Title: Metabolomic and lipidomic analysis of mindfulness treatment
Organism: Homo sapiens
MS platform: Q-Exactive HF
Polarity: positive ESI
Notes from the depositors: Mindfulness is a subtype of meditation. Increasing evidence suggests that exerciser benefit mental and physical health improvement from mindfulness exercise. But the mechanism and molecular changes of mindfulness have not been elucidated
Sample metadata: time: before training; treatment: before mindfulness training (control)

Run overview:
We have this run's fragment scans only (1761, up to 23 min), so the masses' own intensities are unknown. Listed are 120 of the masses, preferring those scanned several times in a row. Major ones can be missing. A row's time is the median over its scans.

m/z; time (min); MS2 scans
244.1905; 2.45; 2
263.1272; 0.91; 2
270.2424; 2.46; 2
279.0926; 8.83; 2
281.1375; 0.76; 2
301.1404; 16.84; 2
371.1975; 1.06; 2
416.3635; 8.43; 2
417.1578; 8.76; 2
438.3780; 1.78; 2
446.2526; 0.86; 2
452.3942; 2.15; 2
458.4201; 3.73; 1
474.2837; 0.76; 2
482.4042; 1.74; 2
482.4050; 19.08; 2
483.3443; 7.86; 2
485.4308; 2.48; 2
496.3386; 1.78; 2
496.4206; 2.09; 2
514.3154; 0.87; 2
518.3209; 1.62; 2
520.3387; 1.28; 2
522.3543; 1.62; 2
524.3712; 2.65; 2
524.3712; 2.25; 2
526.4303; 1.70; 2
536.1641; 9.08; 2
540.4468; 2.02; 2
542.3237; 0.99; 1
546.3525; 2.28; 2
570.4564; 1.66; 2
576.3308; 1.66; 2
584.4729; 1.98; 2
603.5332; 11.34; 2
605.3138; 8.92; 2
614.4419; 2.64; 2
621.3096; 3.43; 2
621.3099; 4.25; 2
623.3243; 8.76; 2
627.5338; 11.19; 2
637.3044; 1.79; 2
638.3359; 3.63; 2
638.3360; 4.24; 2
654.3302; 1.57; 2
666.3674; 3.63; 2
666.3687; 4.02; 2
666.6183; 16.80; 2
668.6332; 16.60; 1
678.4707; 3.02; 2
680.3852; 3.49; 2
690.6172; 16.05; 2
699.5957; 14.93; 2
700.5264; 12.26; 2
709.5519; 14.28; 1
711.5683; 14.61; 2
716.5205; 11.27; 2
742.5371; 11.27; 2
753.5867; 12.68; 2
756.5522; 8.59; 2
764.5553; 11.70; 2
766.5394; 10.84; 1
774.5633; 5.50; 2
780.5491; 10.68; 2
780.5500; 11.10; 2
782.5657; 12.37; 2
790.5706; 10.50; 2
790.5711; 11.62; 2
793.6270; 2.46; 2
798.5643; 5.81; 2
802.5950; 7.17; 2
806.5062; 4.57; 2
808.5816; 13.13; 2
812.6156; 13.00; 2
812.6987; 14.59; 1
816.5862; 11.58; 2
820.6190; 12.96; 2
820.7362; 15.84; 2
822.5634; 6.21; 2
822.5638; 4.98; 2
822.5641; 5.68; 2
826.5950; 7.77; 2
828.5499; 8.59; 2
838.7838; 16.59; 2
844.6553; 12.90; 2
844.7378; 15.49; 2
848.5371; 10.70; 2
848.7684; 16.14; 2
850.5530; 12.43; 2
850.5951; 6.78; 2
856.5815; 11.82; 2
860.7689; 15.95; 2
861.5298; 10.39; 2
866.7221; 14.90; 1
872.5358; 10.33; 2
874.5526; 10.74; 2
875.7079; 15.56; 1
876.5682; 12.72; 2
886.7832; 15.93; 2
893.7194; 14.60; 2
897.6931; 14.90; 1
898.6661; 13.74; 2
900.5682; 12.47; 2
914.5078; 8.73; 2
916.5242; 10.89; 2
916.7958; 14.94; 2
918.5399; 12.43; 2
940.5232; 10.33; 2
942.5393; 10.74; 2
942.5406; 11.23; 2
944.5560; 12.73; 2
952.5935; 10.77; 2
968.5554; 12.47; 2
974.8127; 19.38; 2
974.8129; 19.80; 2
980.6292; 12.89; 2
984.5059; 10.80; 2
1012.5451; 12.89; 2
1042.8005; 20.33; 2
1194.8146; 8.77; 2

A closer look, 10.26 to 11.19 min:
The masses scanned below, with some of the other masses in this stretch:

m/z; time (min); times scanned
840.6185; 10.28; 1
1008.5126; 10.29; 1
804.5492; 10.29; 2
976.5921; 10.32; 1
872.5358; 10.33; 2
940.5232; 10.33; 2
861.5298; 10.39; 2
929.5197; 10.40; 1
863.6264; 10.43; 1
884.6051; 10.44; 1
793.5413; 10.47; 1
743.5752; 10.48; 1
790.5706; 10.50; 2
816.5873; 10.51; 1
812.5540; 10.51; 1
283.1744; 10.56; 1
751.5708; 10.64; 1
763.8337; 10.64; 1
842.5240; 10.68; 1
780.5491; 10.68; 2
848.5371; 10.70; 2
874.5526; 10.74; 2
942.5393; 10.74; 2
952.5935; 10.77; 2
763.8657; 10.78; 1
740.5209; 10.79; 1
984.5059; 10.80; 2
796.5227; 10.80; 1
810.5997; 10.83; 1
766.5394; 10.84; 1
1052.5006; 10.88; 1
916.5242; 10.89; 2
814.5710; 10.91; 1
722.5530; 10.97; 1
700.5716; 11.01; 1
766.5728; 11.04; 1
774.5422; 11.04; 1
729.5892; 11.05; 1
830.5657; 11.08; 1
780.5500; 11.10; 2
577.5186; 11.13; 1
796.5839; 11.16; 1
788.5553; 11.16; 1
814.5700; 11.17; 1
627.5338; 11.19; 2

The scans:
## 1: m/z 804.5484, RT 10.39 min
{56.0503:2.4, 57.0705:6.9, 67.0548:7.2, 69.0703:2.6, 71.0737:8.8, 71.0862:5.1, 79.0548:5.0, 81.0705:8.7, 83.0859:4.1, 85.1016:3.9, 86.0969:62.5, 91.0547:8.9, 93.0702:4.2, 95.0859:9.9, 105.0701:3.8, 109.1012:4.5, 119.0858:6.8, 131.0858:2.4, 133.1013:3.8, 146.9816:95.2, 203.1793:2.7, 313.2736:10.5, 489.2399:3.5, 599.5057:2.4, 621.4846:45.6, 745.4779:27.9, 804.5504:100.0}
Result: The ion is C44H80NNaO8P+. (p = 1.00). Likely class: Glycerophospholipids.
Peaks:
  804.5504 = C44H80NNaO8P+ (precursor)
  745.4779 = C41H71NaO8P+
  313.2736 = C19H37O3+
  146.9816 = C2H5NaO4P+
  119.0858 = C9H11+
  109.1012 = C8H13+
  105.0701 = C8H9+
  95.0859 = C7H11+
  93.0702 = C7H9+
  91.0547 = C7H7+
  86.0969 = C5H12N+
  85.1016 = C6H13+
  83.0859 = C6H11+
  81.0705 = C6H9+
  79.0548 = C6H7+
  71.0862 = C5H11+
  67.0548 = C5H7+
  57.0705 = C4H9+

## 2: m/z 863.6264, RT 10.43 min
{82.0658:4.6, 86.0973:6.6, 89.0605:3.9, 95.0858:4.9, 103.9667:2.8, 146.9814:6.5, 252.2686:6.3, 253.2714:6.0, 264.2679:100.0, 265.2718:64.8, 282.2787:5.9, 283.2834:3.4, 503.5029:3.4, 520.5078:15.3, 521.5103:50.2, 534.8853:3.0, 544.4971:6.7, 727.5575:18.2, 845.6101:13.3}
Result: Tentative composition C46H88NO13+. What was isolated is the M+1 isotope of that ion.

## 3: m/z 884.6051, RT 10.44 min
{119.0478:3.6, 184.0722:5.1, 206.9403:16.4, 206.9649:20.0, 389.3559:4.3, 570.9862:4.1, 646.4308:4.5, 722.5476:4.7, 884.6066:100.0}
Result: A weak lead: Hex2Cer 34:1;O2, C46H87NO13, [M+Na]+. This ion alone may not settle the call. (p = 0.67).
Peaks:
  884.6066 = C46H87NNaO13+ (precursor)
  206.9649 = C4HNO9+•
  119.0478 = C6H8NaO+

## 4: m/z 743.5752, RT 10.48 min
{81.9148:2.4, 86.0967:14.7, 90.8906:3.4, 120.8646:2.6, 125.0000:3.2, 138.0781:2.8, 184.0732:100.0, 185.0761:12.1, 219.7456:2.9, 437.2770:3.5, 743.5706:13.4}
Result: A weak lead: PC O-34:3, C42H80NO7P, [M+H]+. What was isolated is the M+1 isotope of that ion. (p = 0.60)

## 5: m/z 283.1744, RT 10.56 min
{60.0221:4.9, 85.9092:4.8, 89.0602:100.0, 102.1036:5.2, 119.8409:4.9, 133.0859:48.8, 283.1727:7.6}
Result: [M+H]+ of C12H26O7; best candidate, uncertain: Hexaethylene glycol, OCCOCCOCCOCCOCCOCCO. (p = 0.62). Likely class: Organooxygen compounds.
Ranked candidates for C12H26O7 [M+H]+:
  Hexaethylene glycol, OCCOCCOCCOCCOCCOCCO (0.62)
  something else (0.38)
Peaks:
  283.1727 = C12H27O7+ (precursor)
  133.0859 = C6H13O3+
  89.0602 = C4H9O2+

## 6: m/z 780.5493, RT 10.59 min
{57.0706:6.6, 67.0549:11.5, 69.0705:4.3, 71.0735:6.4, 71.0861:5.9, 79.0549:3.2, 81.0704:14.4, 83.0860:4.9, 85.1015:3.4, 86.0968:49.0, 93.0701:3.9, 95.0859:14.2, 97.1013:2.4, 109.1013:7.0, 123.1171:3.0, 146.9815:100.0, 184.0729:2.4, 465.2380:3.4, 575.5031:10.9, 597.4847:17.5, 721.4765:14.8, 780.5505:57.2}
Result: The ion is C42H80NNaO8P+. (p = 0.96). Likely class: Glycerophospholipids.
Peaks:
  780.5505 = C42H80NNaO8P+ (precursor)
  721.4765 = C39H71NaO8P+
  146.9815 = C2H5NaO4P+
  109.1013 = C8H13+
  95.0859 = C7H11+
  86.0968 = C5H12N+
  83.0860 = C6H11+
  81.0704 = C6H9+
  71.0861 = C5H11+
  69.0705 = C5H9+
  67.0549 = C5H7+
  57.0706 = C4H9+

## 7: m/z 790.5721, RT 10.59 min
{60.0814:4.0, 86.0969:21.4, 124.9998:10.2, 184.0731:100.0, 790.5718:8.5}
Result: Level 3: PC O-38:7 | C46H80NO7P | [M+H]+.
Peaks:
  790.5718 = C46H81NO7P+ (precursor)
  184.0731 = C5H15NO4P+
  124.9998 = C2H6O4P+
  86.0969 = C5H12N+
  60.0814 = C3H10N+

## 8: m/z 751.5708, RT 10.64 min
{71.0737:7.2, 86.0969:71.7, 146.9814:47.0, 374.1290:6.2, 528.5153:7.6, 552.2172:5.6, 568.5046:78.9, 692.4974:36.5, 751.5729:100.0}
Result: Likely formula C41H81N2O6P ([M+Na]+, ion C41H81N2NaO6P+). (p = 0.97). Likely class: Sphingolipids.
Peaks:
  751.5729 = C41H81N2NaO6P+ (precursor)
  692.4974 = C38H72NNaO6P+
  86.0969 = C5H12N+

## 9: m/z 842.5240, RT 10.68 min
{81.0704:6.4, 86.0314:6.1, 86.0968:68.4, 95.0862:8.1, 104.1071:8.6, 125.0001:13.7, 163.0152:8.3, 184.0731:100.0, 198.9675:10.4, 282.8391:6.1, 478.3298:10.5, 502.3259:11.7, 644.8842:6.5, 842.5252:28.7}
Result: By mass alone: 104.1071 C5H14NO+, 95.0862 C7H11+, 86.0968 C5H12N+, 81.0704 C6H9+. Formula: undetermined. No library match.

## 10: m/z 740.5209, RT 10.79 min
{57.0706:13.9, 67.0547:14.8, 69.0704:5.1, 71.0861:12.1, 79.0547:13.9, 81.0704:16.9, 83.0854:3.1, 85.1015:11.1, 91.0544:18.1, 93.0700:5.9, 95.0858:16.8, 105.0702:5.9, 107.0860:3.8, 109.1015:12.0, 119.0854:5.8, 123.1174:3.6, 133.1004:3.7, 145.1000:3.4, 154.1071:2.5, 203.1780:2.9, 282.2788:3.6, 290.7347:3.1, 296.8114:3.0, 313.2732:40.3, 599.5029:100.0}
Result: Level 3: PE 36:4 | C41H74NO8P | [M+H]+.
Peaks:
  599.5029 = C39H67O4+
  313.2732 = C19H37O3+
  119.0854 = C9H11+
  109.1015 = C8H13+
  105.0702 = C8H9+
  95.0858 = C7H11+
  93.0700 = C7H9+
  91.0544 = C7H7+
  85.1015 = C6H13+
  81.0704 = C6H9+
  79.0547 = C6H7+
  71.0861 = C5H11+
  69.0704 = C5H9+
  67.0547 = C5H7+
  57.0706 = C4H9+

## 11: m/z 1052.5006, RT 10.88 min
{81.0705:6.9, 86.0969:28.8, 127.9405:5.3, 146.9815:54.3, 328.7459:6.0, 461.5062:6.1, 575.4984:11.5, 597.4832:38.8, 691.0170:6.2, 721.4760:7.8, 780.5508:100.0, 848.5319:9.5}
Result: By mass alone: 86.0969 C5H12N+, 81.0705 C6H9+. Often a marker: 86.0969 (leucine or isoleucine immonium); isomers are possible. Formula: undetermined. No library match.

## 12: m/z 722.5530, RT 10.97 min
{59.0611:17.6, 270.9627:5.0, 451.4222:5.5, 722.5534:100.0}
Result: The ion is C40H77NNaO8+. This ion alone may not settle the call.

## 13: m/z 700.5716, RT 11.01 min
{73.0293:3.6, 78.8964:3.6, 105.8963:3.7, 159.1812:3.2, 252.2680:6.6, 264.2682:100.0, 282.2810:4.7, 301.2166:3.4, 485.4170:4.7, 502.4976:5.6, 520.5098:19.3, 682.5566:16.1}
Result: [M+H]+ of HexCer 18:1;O2/16:0, C40H77NO8 (rule-based lipid annotation).
Peaks:
  520.5098 = C34H66NO2+
  502.4976 = C34H64NO+
  282.2810 = C18H36NO+
  264.2682 = C18H34N+
  252.2680 = C17H34N+

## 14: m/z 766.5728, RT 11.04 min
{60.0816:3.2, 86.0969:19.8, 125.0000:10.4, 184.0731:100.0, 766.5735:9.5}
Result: [M+H]+ of PC O-36:5, C44H80NO7P (rule-based lipid annotation).
Peaks:
  766.5735 = C44H81NO7P+ (precursor)
  184.0731 = C5H15NO4P+
  125.0000 = C2H6O4P+
  86.0969 = C5H12N+

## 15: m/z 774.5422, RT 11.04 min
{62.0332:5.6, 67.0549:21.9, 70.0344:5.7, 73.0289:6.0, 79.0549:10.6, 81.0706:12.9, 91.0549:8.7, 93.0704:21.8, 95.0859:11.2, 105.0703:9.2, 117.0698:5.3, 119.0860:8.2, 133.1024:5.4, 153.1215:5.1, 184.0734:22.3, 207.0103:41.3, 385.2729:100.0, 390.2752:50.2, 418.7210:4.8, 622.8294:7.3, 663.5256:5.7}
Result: The ion is C45H77NO7P+. (p = 1.00). Likely class: Glycerophospholipids.
Peaks:
  184.0734 = C5H15NO4P+
  133.1024 = C10H13+
  119.0860 = C9H11+
  117.0698 = C9H9+
  105.0703 = C8H9+
  95.0859 = C7H11+
  93.0704 = C7H9+
  91.0549 = C7H7+
  81.0706 = C6H9+
  79.0549 = C6H7+
  73.0289 = C3H5O2+
  67.0549 = C5H7+

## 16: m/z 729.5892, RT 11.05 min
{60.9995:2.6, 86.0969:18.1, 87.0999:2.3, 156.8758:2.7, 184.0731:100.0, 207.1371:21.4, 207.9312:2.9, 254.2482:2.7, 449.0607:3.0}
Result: SM 36:2;O2, C41H81N2O6P, [M+H]+; sphingomyelin by its class-specific fragments.
Peaks:
  184.0731 = C5H15NO4P+
  86.0969 = C5H12N+

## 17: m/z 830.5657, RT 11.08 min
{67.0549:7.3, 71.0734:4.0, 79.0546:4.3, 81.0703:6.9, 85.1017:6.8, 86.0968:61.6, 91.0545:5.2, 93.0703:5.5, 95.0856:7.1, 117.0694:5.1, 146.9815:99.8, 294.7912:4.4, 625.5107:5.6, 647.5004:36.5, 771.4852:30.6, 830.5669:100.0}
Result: Likely formula C46H82NO8P ([M+Na]+, ion C46H82NNaO8P+). (p = 0.87). Likely class: Glycerophospholipids.
Peaks:
  830.5669 = C46H82NNaO8P+ (precursor)
  146.9815 = C2H5NaO4P+
  117.0694 = C9H9+
  95.0856 = C7H11+
  93.0703 = C7H9+
  91.0545 = C7H7+
  86.0968 = C5H12N+
  85.1017 = C6H13+
  81.0703 = C6H9+
  79.0546 = C6H7+
  67.0549 = C5H7+

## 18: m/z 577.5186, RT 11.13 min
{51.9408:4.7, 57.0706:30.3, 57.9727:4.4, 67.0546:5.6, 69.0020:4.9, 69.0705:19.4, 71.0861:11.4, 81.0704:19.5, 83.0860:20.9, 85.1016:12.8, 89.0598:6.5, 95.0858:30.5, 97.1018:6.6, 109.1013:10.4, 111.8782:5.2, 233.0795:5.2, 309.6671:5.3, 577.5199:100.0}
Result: The ion is C37H69O4+. (p = 1.00). Likely class: Glycerolipids.
Peaks:
  577.5199 = C37H69O4+ (precursor)
  109.1013 = C8H13+
  97.1018 = C7H13+
  95.0858 = C7H11+
  85.1016 = C6H13+
  83.0860 = C6H11+
  81.0704 = C6H9+
  71.0861 = C5H11+
  69.0705 = C5H9+
  67.0546 = C5H7+
  57.0706 = C4H9+

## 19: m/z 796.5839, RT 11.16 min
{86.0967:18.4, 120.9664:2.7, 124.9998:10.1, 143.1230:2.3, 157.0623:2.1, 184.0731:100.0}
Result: The ion is C45H83NO8P+. (p = 0.94). Likely class: Glycerophospholipids.
Peaks:
  184.0731 = C5H15NO4P+
  124.9998 = C2H6O4P+
  86.0967 = C5H12N+

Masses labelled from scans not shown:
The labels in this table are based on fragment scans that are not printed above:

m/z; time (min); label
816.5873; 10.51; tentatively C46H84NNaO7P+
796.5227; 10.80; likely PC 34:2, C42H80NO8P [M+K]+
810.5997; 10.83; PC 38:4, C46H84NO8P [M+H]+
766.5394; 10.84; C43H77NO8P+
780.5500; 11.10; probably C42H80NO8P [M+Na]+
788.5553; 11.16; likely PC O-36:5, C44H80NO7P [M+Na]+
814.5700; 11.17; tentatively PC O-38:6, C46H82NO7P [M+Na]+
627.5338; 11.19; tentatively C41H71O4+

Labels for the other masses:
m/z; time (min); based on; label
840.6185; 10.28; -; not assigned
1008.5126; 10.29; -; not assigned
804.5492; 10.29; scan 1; C44H80NNaO8P+
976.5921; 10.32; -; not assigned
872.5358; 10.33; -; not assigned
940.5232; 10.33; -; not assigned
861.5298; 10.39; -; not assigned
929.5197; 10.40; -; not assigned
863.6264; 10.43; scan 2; perhaps an isotope peak of C46H88NO13+
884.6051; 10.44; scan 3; tentatively Hex2Cer 34:1;O2, C46H87NO13 [M+Na]+
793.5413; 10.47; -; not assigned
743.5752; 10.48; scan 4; perhaps an isotope peak of C42H81NO7P+
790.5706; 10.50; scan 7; PC O-38:7, C46H80NO7P [M+H]+
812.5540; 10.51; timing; probably [M+Na]+ of the molecule that gives 790.5706 (PC O-38:7)
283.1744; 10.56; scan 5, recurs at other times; tentatively Hexaethylene glycol, C12H26O7 [M+H]+, usually a lab contaminant (perhaps background, or a peak's tail)
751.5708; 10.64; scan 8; probably C41H81N2O6P [M+Na]+
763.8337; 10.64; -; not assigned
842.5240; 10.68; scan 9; not assigned
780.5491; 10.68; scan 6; C42H80NNaO8P+
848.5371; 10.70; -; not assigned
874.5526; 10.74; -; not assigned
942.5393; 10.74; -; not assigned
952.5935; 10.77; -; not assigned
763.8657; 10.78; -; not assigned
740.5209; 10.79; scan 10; PE 36:4, C41H74NO8P [M+H]+
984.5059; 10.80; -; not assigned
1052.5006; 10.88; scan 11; not assigned
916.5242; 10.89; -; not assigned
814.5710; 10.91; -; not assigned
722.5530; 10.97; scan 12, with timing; probably [M+Na]+ of the molecule that gives 700.5716 (HexCer 18:1;O2/16:0)
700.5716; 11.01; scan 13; HexCer 18:1;O2/16:0, C40H77NO8 [M+H]+
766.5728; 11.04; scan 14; PC O-36:5, C44H80NO7P [M+H]+
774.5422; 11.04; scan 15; C45H77NO7P+
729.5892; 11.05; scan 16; SM 36:2;O2, C41H81N2O6P [M+H]+
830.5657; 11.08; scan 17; probably C46H82NO8P [M+Na]+
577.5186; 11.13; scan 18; C37H69O4+
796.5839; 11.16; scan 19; C45H83NO8P+

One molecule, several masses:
- At 10.50 min, 2 masses probably come from one molecule, PC O-38:7 (C46H80NO7P): 790.5706 [M+H]+ and 812.5540 [M+Na]+.
- At 11.01 min, 2 masses probably come from one molecule, HexCer 18:1;O2/16:0 (C40H77NO8): 700.5716 [M+H]+ and 722.5530 [M+Na]+.